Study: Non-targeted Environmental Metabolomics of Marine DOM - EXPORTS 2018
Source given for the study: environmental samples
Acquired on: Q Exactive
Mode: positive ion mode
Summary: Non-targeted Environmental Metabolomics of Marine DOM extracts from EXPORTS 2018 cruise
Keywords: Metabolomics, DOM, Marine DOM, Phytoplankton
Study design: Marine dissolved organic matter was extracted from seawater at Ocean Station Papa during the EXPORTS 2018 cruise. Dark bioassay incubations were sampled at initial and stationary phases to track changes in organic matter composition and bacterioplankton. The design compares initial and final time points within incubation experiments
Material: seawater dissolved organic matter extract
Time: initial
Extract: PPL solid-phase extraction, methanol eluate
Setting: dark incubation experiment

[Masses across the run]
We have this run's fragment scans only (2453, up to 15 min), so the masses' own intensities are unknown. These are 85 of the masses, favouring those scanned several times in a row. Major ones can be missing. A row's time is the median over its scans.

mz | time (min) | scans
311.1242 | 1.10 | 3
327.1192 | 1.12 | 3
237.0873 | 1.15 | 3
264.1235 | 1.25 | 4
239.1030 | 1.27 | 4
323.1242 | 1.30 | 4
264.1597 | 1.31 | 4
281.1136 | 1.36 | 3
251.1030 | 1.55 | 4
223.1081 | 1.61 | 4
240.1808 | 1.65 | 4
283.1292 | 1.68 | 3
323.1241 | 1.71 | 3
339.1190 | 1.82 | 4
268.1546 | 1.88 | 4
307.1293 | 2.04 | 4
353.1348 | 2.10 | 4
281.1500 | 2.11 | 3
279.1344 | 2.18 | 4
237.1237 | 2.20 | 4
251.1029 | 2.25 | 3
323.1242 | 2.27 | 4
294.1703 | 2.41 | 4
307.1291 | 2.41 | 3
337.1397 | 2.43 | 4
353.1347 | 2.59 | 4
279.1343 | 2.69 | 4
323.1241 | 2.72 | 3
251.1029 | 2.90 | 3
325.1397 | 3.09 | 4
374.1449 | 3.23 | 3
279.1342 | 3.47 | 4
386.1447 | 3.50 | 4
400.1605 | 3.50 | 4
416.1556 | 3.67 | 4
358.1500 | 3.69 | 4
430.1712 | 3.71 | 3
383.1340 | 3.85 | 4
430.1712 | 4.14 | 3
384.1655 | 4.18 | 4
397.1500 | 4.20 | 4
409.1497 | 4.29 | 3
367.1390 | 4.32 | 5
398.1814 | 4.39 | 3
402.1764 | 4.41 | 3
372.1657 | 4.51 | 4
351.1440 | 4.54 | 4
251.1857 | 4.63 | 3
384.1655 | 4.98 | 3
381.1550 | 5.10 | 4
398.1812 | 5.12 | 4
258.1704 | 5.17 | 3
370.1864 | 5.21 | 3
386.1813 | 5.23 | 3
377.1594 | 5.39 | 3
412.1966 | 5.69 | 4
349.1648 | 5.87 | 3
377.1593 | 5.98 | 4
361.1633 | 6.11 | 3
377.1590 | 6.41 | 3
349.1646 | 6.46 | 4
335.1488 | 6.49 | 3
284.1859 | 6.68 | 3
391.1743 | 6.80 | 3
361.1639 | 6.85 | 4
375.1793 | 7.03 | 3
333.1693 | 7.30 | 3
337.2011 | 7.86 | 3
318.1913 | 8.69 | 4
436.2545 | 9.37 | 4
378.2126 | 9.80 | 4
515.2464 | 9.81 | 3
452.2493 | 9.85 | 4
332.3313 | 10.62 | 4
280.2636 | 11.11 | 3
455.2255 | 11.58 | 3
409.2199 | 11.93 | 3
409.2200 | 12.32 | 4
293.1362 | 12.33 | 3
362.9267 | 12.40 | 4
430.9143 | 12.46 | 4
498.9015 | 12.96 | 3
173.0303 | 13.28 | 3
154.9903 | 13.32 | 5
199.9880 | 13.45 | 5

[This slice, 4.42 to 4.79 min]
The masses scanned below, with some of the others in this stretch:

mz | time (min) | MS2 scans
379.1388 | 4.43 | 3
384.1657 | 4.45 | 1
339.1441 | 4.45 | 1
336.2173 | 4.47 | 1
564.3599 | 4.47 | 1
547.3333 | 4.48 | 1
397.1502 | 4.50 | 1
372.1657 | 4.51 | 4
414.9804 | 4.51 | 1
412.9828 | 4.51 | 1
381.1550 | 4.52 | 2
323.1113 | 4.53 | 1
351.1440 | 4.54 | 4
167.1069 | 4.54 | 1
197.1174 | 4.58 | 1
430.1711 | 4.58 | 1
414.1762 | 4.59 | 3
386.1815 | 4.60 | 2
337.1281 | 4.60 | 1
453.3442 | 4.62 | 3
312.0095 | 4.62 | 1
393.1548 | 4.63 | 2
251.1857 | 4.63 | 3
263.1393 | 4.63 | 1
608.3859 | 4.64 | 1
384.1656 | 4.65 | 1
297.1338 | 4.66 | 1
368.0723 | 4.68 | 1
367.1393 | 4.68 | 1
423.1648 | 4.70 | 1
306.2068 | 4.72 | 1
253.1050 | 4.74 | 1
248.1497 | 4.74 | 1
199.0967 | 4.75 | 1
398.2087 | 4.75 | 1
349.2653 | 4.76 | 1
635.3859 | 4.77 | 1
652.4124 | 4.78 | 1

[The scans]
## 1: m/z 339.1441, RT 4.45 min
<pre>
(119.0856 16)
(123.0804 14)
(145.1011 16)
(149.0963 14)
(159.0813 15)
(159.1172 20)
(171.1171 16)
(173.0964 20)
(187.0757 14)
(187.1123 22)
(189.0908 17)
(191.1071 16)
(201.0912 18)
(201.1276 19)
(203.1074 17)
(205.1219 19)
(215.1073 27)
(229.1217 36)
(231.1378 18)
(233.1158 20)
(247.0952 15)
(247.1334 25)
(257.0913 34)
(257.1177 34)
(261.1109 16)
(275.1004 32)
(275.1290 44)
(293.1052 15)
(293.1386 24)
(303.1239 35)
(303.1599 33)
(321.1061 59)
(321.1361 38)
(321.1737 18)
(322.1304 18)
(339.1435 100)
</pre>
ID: Likely formula C17H22O7 ([M+H]+, ion C17H23O7+). Confidence 0.94.
Annotated peaks:
339.1435 = C17H23O7+ precursor
303.1239 = C17H19O5+ (loss of 2 H2O)
293.1386 = C16H21O5+ (loss of CH2O2)
275.1290 = C16H19O4+ (loss of CH2O2 + H2O)
257.1177 = C16H17O3+
247.1334 = C15H19O3+ (loss of C2H4O4)
231.1378 = C15H19O2+ (loss of C2H4O5)
229.1217 = C15H17O2+ (loss of C2H6O5)
215.1073 = C14H15O2+ (loss of C3H8O5)
205.1219 = C13H17O2+ (loss of C4H6O5)
203.1074 = C13H15O2+ (loss of C4H8O5)
201.1276 = C14H17O+ (loss of C3H6O6)
201.0912 = C13H13O2+ (loss of C4H10O5)
191.1071 = C12H15O2+ (loss of C5H8O5)
189.0908 = C12H13O2+ (loss of C5H10O5)
187.1123 = C13H15O+ (loss of C4H8O6)
187.0757 = C12H11O2+ (loss of C5H12O5)
173.0964 = C12H13O+ (loss of C5H10O6)
171.1171 = C13H15+ (loss of C4H8O7)
159.1172 = C12H15+ (loss of C5H8O7)
159.0813 = C11H11O+ (loss of C6H12O6)
149.0963 = C10H13O+ (loss of C7H10O6)
145.1011 = C11H13+ (loss of C6H10O7)
119.0856 = C9H11+

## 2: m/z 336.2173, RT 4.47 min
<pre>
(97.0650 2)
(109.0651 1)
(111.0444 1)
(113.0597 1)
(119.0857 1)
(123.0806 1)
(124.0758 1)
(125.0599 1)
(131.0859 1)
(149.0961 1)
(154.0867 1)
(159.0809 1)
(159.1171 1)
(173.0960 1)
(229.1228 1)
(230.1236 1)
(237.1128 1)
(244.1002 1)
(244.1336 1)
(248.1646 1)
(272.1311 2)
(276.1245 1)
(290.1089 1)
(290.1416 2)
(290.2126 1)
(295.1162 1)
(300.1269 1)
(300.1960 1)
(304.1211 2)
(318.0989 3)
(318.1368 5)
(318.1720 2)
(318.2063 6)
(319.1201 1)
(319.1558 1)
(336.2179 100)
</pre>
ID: Precursor loses H2O to 318.2063, 2 H2O to 300.1960, CH2O2 to 290.2126. Fragments with one fitting formula: 159.1171 C12H15+, 154.0867 C8H12NO2+, 149.0961 C10H13O+, 131.0859 C10H11+, 125.0599 C7H9O2+, 124.0758 C7H10NO+, 119.0857 C9H11+, 113.0597 C6H9O2+, 111.0444 C6H7O2+, 109.0651 C7H9O+, 97.0650 C6H9O+.

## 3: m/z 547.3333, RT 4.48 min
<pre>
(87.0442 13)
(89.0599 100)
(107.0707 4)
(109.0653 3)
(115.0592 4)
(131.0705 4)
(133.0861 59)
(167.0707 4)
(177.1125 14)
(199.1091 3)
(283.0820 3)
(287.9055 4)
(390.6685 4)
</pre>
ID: [M+H]+ of C24H50O13, probably dodecaethylene glycol, OCCOCCOCCOCCOCCOCCOCCOCCOCCOCCOCCOCCO. Confidence 0.84.
Candidates for C24H50O13 [M+H]+, with the chance of each:
dodecaethylene glycol, OCCOCCOCCOCCOCCOCCOCCOCCOCCOCCOCCOCCO 0.84
none of these 0.16
Annotated peaks:
177.1125 = C8H17O4+ from *CCOCCOCCOCCO
167.0707 = C9H11O3+
133.0861 = C6H13O3+ from *CCOCCOCCO
107.0707 = C4H11O3+ from *OCCOCCO
89.0599 = C4H9O2+ from *CCOCCO
87.0442 = C4H7O2+

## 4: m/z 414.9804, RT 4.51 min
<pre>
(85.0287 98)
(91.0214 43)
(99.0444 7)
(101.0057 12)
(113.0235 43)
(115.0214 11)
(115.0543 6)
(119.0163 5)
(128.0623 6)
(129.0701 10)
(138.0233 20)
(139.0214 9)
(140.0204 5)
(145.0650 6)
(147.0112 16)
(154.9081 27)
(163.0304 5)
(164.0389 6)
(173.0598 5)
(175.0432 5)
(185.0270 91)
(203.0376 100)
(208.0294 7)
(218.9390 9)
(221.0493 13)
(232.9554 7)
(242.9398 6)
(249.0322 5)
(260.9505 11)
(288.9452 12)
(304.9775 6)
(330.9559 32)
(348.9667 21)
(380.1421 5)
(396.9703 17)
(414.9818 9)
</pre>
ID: Precursor loses H2O to 396.9703. Fragments with one fitting formula: 129.0701 C10H9+, 115.0543 C9H7+, 113.0235 C5H5O3+, 99.0444 C5H7O2+, 85.0287 C4H5O2+. Ranked ion formulas (unconfirmed): C17H13Cl2O6S+, score 0.09.

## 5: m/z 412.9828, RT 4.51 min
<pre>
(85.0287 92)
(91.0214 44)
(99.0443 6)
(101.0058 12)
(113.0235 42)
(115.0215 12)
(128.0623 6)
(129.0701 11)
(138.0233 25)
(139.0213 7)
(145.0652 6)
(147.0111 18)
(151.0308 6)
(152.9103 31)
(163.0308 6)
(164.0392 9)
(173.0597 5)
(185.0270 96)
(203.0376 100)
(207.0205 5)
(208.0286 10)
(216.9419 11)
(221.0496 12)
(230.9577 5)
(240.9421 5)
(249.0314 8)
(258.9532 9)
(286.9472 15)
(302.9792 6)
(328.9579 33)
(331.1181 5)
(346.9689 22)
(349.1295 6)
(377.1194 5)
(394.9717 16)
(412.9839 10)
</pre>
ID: Likely metal adduct ion. Confidence 0.55.

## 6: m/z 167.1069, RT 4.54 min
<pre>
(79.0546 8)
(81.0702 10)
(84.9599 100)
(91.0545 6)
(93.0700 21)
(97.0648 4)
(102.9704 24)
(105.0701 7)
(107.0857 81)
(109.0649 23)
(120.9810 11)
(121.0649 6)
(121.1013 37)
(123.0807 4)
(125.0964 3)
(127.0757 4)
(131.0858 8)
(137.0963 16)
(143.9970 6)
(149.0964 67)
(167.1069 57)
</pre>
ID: The ion is C10H15O2+. Confidence 1.00.
Annotated peaks:
167.1069 = C10H15O2+ precursor
149.0964 = C10H13O+ (loss of H2O)
137.0963 = C9H13O+ (loss of CH2O)
131.0858 = C10H11+ (loss of 2 H2O)
121.1013 = C9H13+ (loss of CH2O2)
121.0649 = C8H9O+ (loss of C2H6O)
109.0649 = C7H9O+ (loss of C3H6O)
107.0857 = C8H11+ (loss of C2H4O2)
105.0701 = C8H9+ (loss of C2H6O2)
93.0700 = C7H9+ (loss of C3H6O2)
91.0545 = C7H7+ (loss of C3H8O2)
81.0702 = C6H9+ (loss of C4H6O2)
79.0546 = C6H7+ (loss of C4H8O2)

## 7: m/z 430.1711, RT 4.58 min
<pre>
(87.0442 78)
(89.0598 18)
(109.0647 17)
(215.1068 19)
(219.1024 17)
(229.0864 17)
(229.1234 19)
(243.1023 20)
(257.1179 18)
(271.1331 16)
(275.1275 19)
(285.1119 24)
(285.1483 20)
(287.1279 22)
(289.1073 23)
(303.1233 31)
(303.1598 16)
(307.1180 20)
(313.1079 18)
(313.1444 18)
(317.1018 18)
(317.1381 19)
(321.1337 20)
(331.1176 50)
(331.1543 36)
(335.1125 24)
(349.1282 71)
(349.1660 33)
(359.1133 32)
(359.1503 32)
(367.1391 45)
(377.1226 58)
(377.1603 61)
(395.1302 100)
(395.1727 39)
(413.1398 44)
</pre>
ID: Likely formula C19H24O10 ([M+NH4]+, ion C19H28NO10+). Confidence 0.95.
Annotated peaks:
377.1226 = C19H21O8+ (loss of 2 H2O + NH3)
367.1391 = C18H23O8+ (loss of CH5NO2)
359.1133 = C19H19O7+
349.1282 = C18H21O7+
335.1125 = C17H19O7+
331.1176 = C18H19O6+
321.1337 = C17H21O6+ (loss of C2H7NO4)
317.1381 = C18H21O5+
317.1018 = C17H17O6+
313.1079 = C18H17O5+
307.1180 = C16H19O6+ (loss of C3H9NO4)
303.1598 = C18H23O4+ (loss of CH5NO6)
303.1233 = C17H19O5+
289.1073 = C16H17O5+
287.1279 = C17H19O4+
285.1483 = C18H21O3+
285.1119 = C17H17O4+
275.1275 = C16H19O4+ (loss of C3H9NO6)
271.1331 = C17H19O3+
257.1179 = C16H17O3+
229.1234 = C15H17O2+
229.0864 = C14H13O3+
219.1024 = C13H15O3+
215.1068 = C14H15O2+
109.0647 = C7H9O+
89.0598 = C4H9O2+
87.0442 = C4H7O2+

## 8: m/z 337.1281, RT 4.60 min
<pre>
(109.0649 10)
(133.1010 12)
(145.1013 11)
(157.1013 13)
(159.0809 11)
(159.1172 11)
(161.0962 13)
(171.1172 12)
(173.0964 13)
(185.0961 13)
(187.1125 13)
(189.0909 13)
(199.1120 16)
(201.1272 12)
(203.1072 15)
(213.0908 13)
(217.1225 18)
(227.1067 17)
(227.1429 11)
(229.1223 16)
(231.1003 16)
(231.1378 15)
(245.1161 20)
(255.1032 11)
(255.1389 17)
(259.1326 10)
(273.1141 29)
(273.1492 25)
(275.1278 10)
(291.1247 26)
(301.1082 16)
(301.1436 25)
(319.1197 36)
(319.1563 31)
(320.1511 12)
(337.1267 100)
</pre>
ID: The ion is C17H21O7+. Confidence 0.99.
Annotated peaks:
337.1267 = C17H21O7+ precursor
301.1082 = C17H17O5+ (loss of 2 H2O)
275.1278 = C16H19O4+ (loss of CH2O3)
259.1326 = C16H19O3+ (loss of CH2O4)
231.1378 = C15H19O2+ (loss of C2H2O5)
229.1223 = C15H17O2+ (loss of C2H4O5)
227.1067 = C15H15O2+ (loss of C2H6O5)
217.1225 = C14H17O2+ (loss of C3H4O5)
213.0908 = C14H13O2+ (loss of C3H8O5)
203.1072 = C13H15O2+ (loss of C4H6O5)
201.1272 = C14H17O+ (loss of C3H4O6)
199.1120 = C14H15O+ (loss of C3H6O6)
189.0909 = C12H13O2+ (loss of C5H8O5)
187.1125 = C13H15O+ (loss of C4H6O6)
185.0961 = C13H13O+ (loss of C4H8O6)
173.0964 = C12H13O+ (loss of C5H8O6)
171.1172 = C13H15+ (loss of C4H6O7)
161.0962 = C11H13O+ (loss of C6H8O6)
159.1172 = C12H15+ (loss of C5H6O7)
159.0809 = C11H11O+ (loss of C6H10O6)
157.1013 = C12H13+ (loss of C5H8O7)
145.1013 = C11H13+ (loss of C6H8O7)
133.1010 = C10H13+
109.0649 = C7H9O+

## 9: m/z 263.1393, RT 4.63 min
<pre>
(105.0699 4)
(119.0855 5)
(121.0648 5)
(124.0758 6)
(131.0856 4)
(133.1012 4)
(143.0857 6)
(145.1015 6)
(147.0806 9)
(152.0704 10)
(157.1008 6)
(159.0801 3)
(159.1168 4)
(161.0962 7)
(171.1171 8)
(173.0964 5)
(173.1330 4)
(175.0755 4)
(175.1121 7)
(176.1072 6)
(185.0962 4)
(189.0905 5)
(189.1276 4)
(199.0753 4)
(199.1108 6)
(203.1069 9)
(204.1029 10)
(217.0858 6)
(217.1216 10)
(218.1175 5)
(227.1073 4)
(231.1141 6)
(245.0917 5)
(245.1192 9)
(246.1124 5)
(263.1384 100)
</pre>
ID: Tentative composition C14H19N2O3+. The call may need more than this one scan. Confidence 0.81.
Annotated peaks:
263.1384 = C14H19N2O3+ precursor
246.1124 = C14H16NO3+ (loss of NH3)
218.1175 = C13H16NO2+ (loss of CH3NO)
217.0858 = C13H13O3+ (loss of CH6N2)
204.1029 = C12H14NO2+ (loss of C2H5NO)
203.1069 = C13H15O2+ (loss of CH4N2O)
199.0753 = C13H11O2+
189.1276 = C13H17O+ (loss of CH2N2O2)
189.0905 = C12H13O2+ (loss of C2H6N2O)
185.0962 = C13H13O+ (loss of CH6N2O2)
176.1072 = C11H14NO+ (loss of C3H5NO2)
175.1121 = C12H15O+ (loss of C2H4N2O2)
175.0755 = C11H11O2+ (loss of C3H8N2O)
173.1330 = C13H17+ (loss of CH2N2O3)
173.0964 = C12H13O+ (loss of C2H6N2O2)
171.1171 = C13H15+ (loss of CH4N2O3)
161.0962 = C11H13O+ (loss of C3H6N2O2)
159.1168 = C12H15+ (loss of C2H4N2O3)
159.0801 = C11H11O+ (loss of C3H8N2O2)
157.1008 = C12H13+ (loss of C2H6N2O3)
152.0704 = C8H10NO2+ (loss of C6H9NO)
147.0806 = C10H11O+ (loss of C4H8N2O2)
145.1015 = C11H13+ (loss of C3H6N2O3)
143.0857 = C11H11+ (loss of C3H8N2O3)
133.1012 = C10H13+ (loss of C4H6N2O3)
131.0856 = C10H11+ (loss of C4H8N2O3)
124.0758 = C7H10NO+ (loss of C7H9NO2)
121.0648 = C8H9O+ (loss of C6H10N2O2)
119.0855 = C9H11+ (loss of C5H8N2O3)
105.0699 = C8H9+ (loss of C6H10N2O3)

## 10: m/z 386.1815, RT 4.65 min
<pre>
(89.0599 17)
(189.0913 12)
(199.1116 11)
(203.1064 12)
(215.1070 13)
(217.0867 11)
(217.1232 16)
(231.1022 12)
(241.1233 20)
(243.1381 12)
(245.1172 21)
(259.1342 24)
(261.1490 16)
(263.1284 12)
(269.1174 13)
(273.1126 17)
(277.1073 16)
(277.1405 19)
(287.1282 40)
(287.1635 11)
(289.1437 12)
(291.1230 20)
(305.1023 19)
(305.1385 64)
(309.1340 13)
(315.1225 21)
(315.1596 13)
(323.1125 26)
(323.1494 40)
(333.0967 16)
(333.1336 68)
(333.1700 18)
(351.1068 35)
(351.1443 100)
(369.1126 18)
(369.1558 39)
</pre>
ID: Likely formula C18H24O8 ([M+NH4]+, ion C18H28NO8+). Confidence 0.97.
Annotated peaks:
369.1558 = C18H25O8+ (loss of NH3)
351.1443 = C18H23O7+ (loss of H2O + NH3)
333.1336 = C18H21O6+ (loss of 2 H2O + NH3)
323.1494 = C17H23O6+ (loss of CH5NO2)
323.1125 = C16H19O7+
315.1225 = C18H19O5+
309.1340 = C16H21O6+ (loss of C2H7NO2)
305.1385 = C17H21O5+
305.1023 = C16H17O6+
291.1230 = C16H19O5+
289.1437 = C17H21O4+
287.1282 = C17H19O4+
277.1073 = C15H17O5+
273.1126 = C16H17O4+
269.1174 = C17H17O3+
263.1284 = C15H19O4+ (loss of C3H9NO4)
261.1490 = C16H21O3+ (loss of C2H7NO5)
245.1172 = C15H17O3+
243.1381 = C16H19O2+
241.1233 = C16H17O2+
217.1232 = C14H17O2+ (loss of C4H11NO6)
203.1064 = C13H15O2+ (loss of C5H13NO6)
199.1116 = C14H15O+
189.0913 = C12H13O2+ (loss of C6H15NO6)
89.0599 = C4H9O2+

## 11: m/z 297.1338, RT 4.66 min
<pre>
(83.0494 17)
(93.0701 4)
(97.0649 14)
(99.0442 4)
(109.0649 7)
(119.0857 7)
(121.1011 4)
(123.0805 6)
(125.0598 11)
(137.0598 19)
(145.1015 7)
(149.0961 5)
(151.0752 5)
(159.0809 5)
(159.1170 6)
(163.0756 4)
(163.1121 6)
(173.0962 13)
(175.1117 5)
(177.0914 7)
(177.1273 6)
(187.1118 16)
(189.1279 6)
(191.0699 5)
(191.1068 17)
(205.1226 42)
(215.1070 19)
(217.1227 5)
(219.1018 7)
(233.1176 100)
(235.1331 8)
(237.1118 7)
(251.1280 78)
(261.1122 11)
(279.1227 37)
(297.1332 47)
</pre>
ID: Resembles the [M+H]+ spectrum of a known compound (CC(C(=O)O)=C1CCC2(C)CCC(=O)C(C)C2C1=O, m/z 265.1434); the precursor differs by +O2. That gives C15H20O6 ([M+H]+). The scaffold is a hypothesis.
Annotated peaks:
297.1332 = C15H21O6+ precursor
279.1227 = C15H19O5+ (loss of H2O)
261.1122 = C15H17O4+ (loss of 2 H2O)
251.1280 = C14H19O4+ (loss of CH2O2)
237.1118 = C13H17O4+ (loss of C2H4O2)
233.1176 = C14H17O3+ (loss of CH2O2 + H2O)
215.1070 = C14H15O2+
205.1226 = C13H17O2+ (loss of C2H4O4)
191.1068 = C12H15O2+ (loss of C3H6O4)
191.0699 = C11H11O3+ (loss of C4H10O3)
177.1273 = C12H17O+ (loss of C3H4O5)
177.0914 = C11H13O2+ (loss of C4H8O4)
175.1117 = C12H15O+ (loss of C3H6O5)
173.0962 = C12H13O+ (loss of C3H8O5)
163.1121 = C11H15O+ (loss of C4H6O5)
163.0756 = C10H11O2+ (loss of C5H10O4)
159.1170 = C12H15+ (loss of C3H6O6)
159.0809 = C11H11O+ (loss of C4H10O5)
151.0752 = C9H11O2+ (loss of C6H10O4)
149.0961 = C10H13O+ (loss of C5H8O5)
145.1015 = C11H13+ (loss of C4H8O6)
137.0598 = C8H9O2+ (loss of C7H12O4)
125.0598 = C7H9O2+ (loss of C8H12O4)
121.1011 = C9H13+ (loss of C6H8O6)
119.0857 = C9H11+ (loss of C6H10O6)
109.0649 = C7H9O+ (loss of C8H12O5)
97.0649 = C6H9O+
93.0701 = C7H9+
83.0494 = C5H7O+

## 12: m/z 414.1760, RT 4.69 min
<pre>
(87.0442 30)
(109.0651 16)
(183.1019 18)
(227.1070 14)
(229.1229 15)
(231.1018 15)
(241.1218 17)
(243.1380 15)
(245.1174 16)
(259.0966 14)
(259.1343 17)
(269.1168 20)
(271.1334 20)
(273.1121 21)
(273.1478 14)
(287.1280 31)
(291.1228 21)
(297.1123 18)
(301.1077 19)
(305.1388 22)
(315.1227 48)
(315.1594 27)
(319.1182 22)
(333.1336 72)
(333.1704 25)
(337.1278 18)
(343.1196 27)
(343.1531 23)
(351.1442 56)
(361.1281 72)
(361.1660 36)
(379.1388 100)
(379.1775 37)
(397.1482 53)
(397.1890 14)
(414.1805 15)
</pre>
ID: Likely formula C19H24O9 ([M+NH4]+, ion C19H28NO9+). Confidence 0.96.
Annotated peaks:
414.1805 = C19H28NO9+ precursor
379.1388 = C19H23O8+ (loss of H2O + NH3)
361.1281 = C19H21O7+ (loss of 2 H2O + NH3)
351.1442 = C18H23O7+ (loss of CH5NO2)
337.1278 = C17H21O7+ (loss of C2H7NO2)
333.1336 = C18H21O6+
319.1182 = C17H19O6+
315.1227 = C18H19O5+
305.1388 = C17H21O5+ (loss of C2H7NO4)
301.1077 = C17H17O5+
297.1123 = C18H17O4+
291.1228 = C16H19O5+ (loss of C3H9NO4)
287.1280 = C17H19O4+
273.1121 = C16H17O4+
271.1334 = C17H19O3+
269.1168 = C17H17O3+
245.1174 = C15H17O3+ (loss of C4H11NO6)
243.1380 = C16H19O2+ (loss of C3H9NO7)
241.1218 = C16H17O2+
231.1018 = C14H15O3+ (loss of C5H13NO6)
229.1229 = C15H17O2+ (loss of C4H11NO7)
227.1070 = C15H15O2+
183.1019 = C10H15O3+
109.0651 = C7H9O+
87.0442 = C4H7O2+

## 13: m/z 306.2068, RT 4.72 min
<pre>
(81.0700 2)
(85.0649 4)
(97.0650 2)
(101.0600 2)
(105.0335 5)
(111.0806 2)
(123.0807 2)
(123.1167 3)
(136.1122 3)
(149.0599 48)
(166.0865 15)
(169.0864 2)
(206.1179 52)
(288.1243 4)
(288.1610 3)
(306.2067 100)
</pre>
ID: The ion is C18H28NO3+. Confidence 1.00.
Annotated peaks:
306.2067 = C18H28NO3+ precursor
206.1179 = C12H16NO2+ (loss of C6H12O)
166.0865 = C9H12NO2+ (loss of C9H16O)
149.0599 = C9H9O2+ (loss of C9H19NO)
136.1122 = C9H14N+ (loss of C9H14O3)
123.1167 = C9H15+ (loss of C9H13NO3)
111.0806 = C7H11O+ (loss of C11H17NO2)
105.0335 = C7H5O+
85.0649 = C5H9O+
81.0700 = C6H9+

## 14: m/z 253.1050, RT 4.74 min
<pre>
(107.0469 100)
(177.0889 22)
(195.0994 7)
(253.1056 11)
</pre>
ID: Likely formula C11H18O5 ([M+Na]+, ion C11H18NaO5+). This ion alone may not settle the call. Confidence 0.92.
Annotated peaks:
253.1056 = C11H18NaO5+ precursor
195.0994 = C9H16NaO3+ (loss of C2H2O2)
177.0889 = C9H14NaO2+ (loss of C2H4O3)
107.0469 = C5H8NaO+ (loss of C6H10O4)

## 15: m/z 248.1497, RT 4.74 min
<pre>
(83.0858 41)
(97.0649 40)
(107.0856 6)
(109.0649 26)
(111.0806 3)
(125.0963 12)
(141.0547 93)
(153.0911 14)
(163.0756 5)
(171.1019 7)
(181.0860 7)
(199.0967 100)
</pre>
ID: Appears at about the same time as scan 14, and the two masses fit one molecule, C11H18O5, as [M+Na]+ there and [M+NH4]+ here. That would make the ion C11H22NO5+.
Annotated peaks:
199.0967 = C10H15O4+
181.0860 = C10H13O3+
171.1019 = C9H15O3+ (loss of C2H7NO2)
163.0756 = C10H11O2+
153.0911 = C9H13O2+
125.0963 = C8H13O+ (loss of C3H9NO4)
109.0649 = C7H9O+
107.0856 = C8H11+
97.0649 = C6H9O+ (loss of C5H13NO4)
83.0858 = C6H11+ (loss of C5H11NO5)

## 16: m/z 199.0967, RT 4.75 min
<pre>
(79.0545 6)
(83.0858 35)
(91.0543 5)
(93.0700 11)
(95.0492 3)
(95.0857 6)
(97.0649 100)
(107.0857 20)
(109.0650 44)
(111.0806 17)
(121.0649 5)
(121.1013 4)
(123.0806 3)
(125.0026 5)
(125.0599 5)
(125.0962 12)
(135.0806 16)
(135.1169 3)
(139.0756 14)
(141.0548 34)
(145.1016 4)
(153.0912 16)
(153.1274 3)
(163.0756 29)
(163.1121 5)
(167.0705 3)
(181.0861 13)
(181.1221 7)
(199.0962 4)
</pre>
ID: The ion is C10H15O4+. Confidence 1.00.
Annotated peaks:
199.0962 = C10H15O4+ precursor
181.0861 = C10H13O3+ (loss of H2O)
163.0756 = C10H11O2+ (loss of 2 H2O)
153.0912 = C9H13O2+ (loss of CH2O2)
141.0548 = C7H9O3+ (loss of C3H6O)
139.0756 = C8H11O2+ (loss of C2H4O2)
135.0806 = C9H11O+ (loss of CH2O2 + H2O)
125.0962 = C8H13O+ (loss of C2H2O3)
125.0599 = C7H9O2+ (loss of C3H6O2)
121.1013 = C9H13+ (loss of CH2O4)
121.0649 = C8H9O+ (loss of C2H6O3)
111.0806 = C7H11O+ (loss of C3H4O3)
109.0650 = C7H9O+ (loss of C3H6O3)
107.0857 = C8H11+ (loss of C2H4O4)
97.0649 = C6H9O+ (loss of C4H6O3)
95.0857 = C7H11+ (loss of C3H4O4)
93.0700 = C7H9+ (loss of C3H6O4)
91.0543 = C7H7+ (loss of C3H8O4)
83.0858 = C6H11+ (loss of C4H4O4)
79.0545 = C6H7+ (loss of C4H8O4)

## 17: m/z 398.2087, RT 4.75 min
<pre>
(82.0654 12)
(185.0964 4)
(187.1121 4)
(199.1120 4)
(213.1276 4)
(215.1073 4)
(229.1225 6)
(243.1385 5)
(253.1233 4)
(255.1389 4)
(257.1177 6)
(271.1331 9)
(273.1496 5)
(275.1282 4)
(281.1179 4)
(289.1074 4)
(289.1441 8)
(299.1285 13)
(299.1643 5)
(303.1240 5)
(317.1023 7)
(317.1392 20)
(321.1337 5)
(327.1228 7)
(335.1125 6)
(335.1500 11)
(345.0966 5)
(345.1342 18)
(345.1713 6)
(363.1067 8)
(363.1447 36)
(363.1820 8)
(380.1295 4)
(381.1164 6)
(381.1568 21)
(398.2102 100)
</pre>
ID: Fragments with one fitting formula: 82.0654 C5H8N+.

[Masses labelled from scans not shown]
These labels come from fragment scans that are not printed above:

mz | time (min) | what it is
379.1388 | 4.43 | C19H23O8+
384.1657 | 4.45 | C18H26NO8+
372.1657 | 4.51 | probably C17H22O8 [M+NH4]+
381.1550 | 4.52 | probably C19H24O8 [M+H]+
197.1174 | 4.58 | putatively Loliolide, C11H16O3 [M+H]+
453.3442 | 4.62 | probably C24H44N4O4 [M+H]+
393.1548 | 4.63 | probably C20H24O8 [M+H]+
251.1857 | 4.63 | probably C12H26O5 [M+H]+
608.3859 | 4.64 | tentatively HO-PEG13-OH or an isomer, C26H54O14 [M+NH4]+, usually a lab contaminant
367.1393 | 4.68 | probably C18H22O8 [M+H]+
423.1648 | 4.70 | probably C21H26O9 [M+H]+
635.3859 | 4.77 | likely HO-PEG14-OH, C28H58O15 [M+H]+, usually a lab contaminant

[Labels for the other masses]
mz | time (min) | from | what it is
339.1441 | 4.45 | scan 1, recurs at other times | probably C17H22O7 [M+H]+ (perhaps background, or a peak's tail)
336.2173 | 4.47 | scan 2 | unassigned
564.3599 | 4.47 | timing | probably [M+NH4]+ of the molecule that gives 547.3333 (likely dodecaethylene glycol), usually a lab contaminant
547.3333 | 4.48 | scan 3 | likely dodecaethylene glycol, C24H50O13 [M+H]+, usually a lab contaminant
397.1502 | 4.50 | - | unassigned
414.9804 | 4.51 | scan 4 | unassigned
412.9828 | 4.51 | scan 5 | probably a metal adduct ion
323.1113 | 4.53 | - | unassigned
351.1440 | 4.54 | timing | probably [M+H-H2O]+ of the molecule that gives 386.1815 (C18H24O8)
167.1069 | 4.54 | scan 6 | C10H15O2+
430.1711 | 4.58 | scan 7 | probably C19H24O10 [M+NH4]+
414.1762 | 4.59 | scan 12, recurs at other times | probably C19H24O9 [M+NH4]+ (perhaps background, or a peak's tail)
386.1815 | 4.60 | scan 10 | probably C18H24O8 [M+NH4]+
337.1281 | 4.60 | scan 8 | C17H21O7+
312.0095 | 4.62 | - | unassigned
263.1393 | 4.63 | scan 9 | tentatively C14H19N2O3+
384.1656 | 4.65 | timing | probably [M+NH4]+ of the molecule that gives 367.1393 (C18H22O8)
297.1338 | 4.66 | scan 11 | probably C15H20O6 [M+H]+
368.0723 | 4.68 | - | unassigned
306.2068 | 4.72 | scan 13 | C18H28NO3+
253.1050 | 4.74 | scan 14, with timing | probably [M+Na]+ of the molecule that gives 248.1497 (C11H18O5)
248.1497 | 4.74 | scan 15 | probably C11H18O5 [M+NH4]+
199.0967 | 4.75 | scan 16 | C10H15O4+
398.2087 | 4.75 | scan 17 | unassigned
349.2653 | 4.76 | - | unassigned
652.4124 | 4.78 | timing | probably [M+NH4]+ of the molecule that gives 635.3859 (likely HO-PEG14-OH), usually a lab contaminant

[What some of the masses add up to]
- At 4.48 min, 2 masses probably come from one molecule, likely dodecaethylene glycol (C24H50O13), usually a lab contaminant: 547.3333 [M+H]+ and 564.3599 [M+NH4]+.
- At 4.60 min, 2 masses probably come from one molecule, C18H24O8: 386.1815 [M+NH4]+ and 351.1440 [M+H-H2O]+.
- At 4.68 min, 2 masses probably come from one molecule, C18H22O8: 367.1393 [M+H]+ and 384.1656 [M+NH4]+.
- At 4.74 min, 2 masses probably come from one molecule, C11H18O5: 248.1497 [M+NH4]+ and 253.1050 [M+Na]+.
- At 4.77 min, 2 masses probably come from one molecule, likely HO-PEG14-OH (C28H58O15), usually a lab contaminant: 635.3859 [M+H]+ and 652.4124 [M+NH4]+.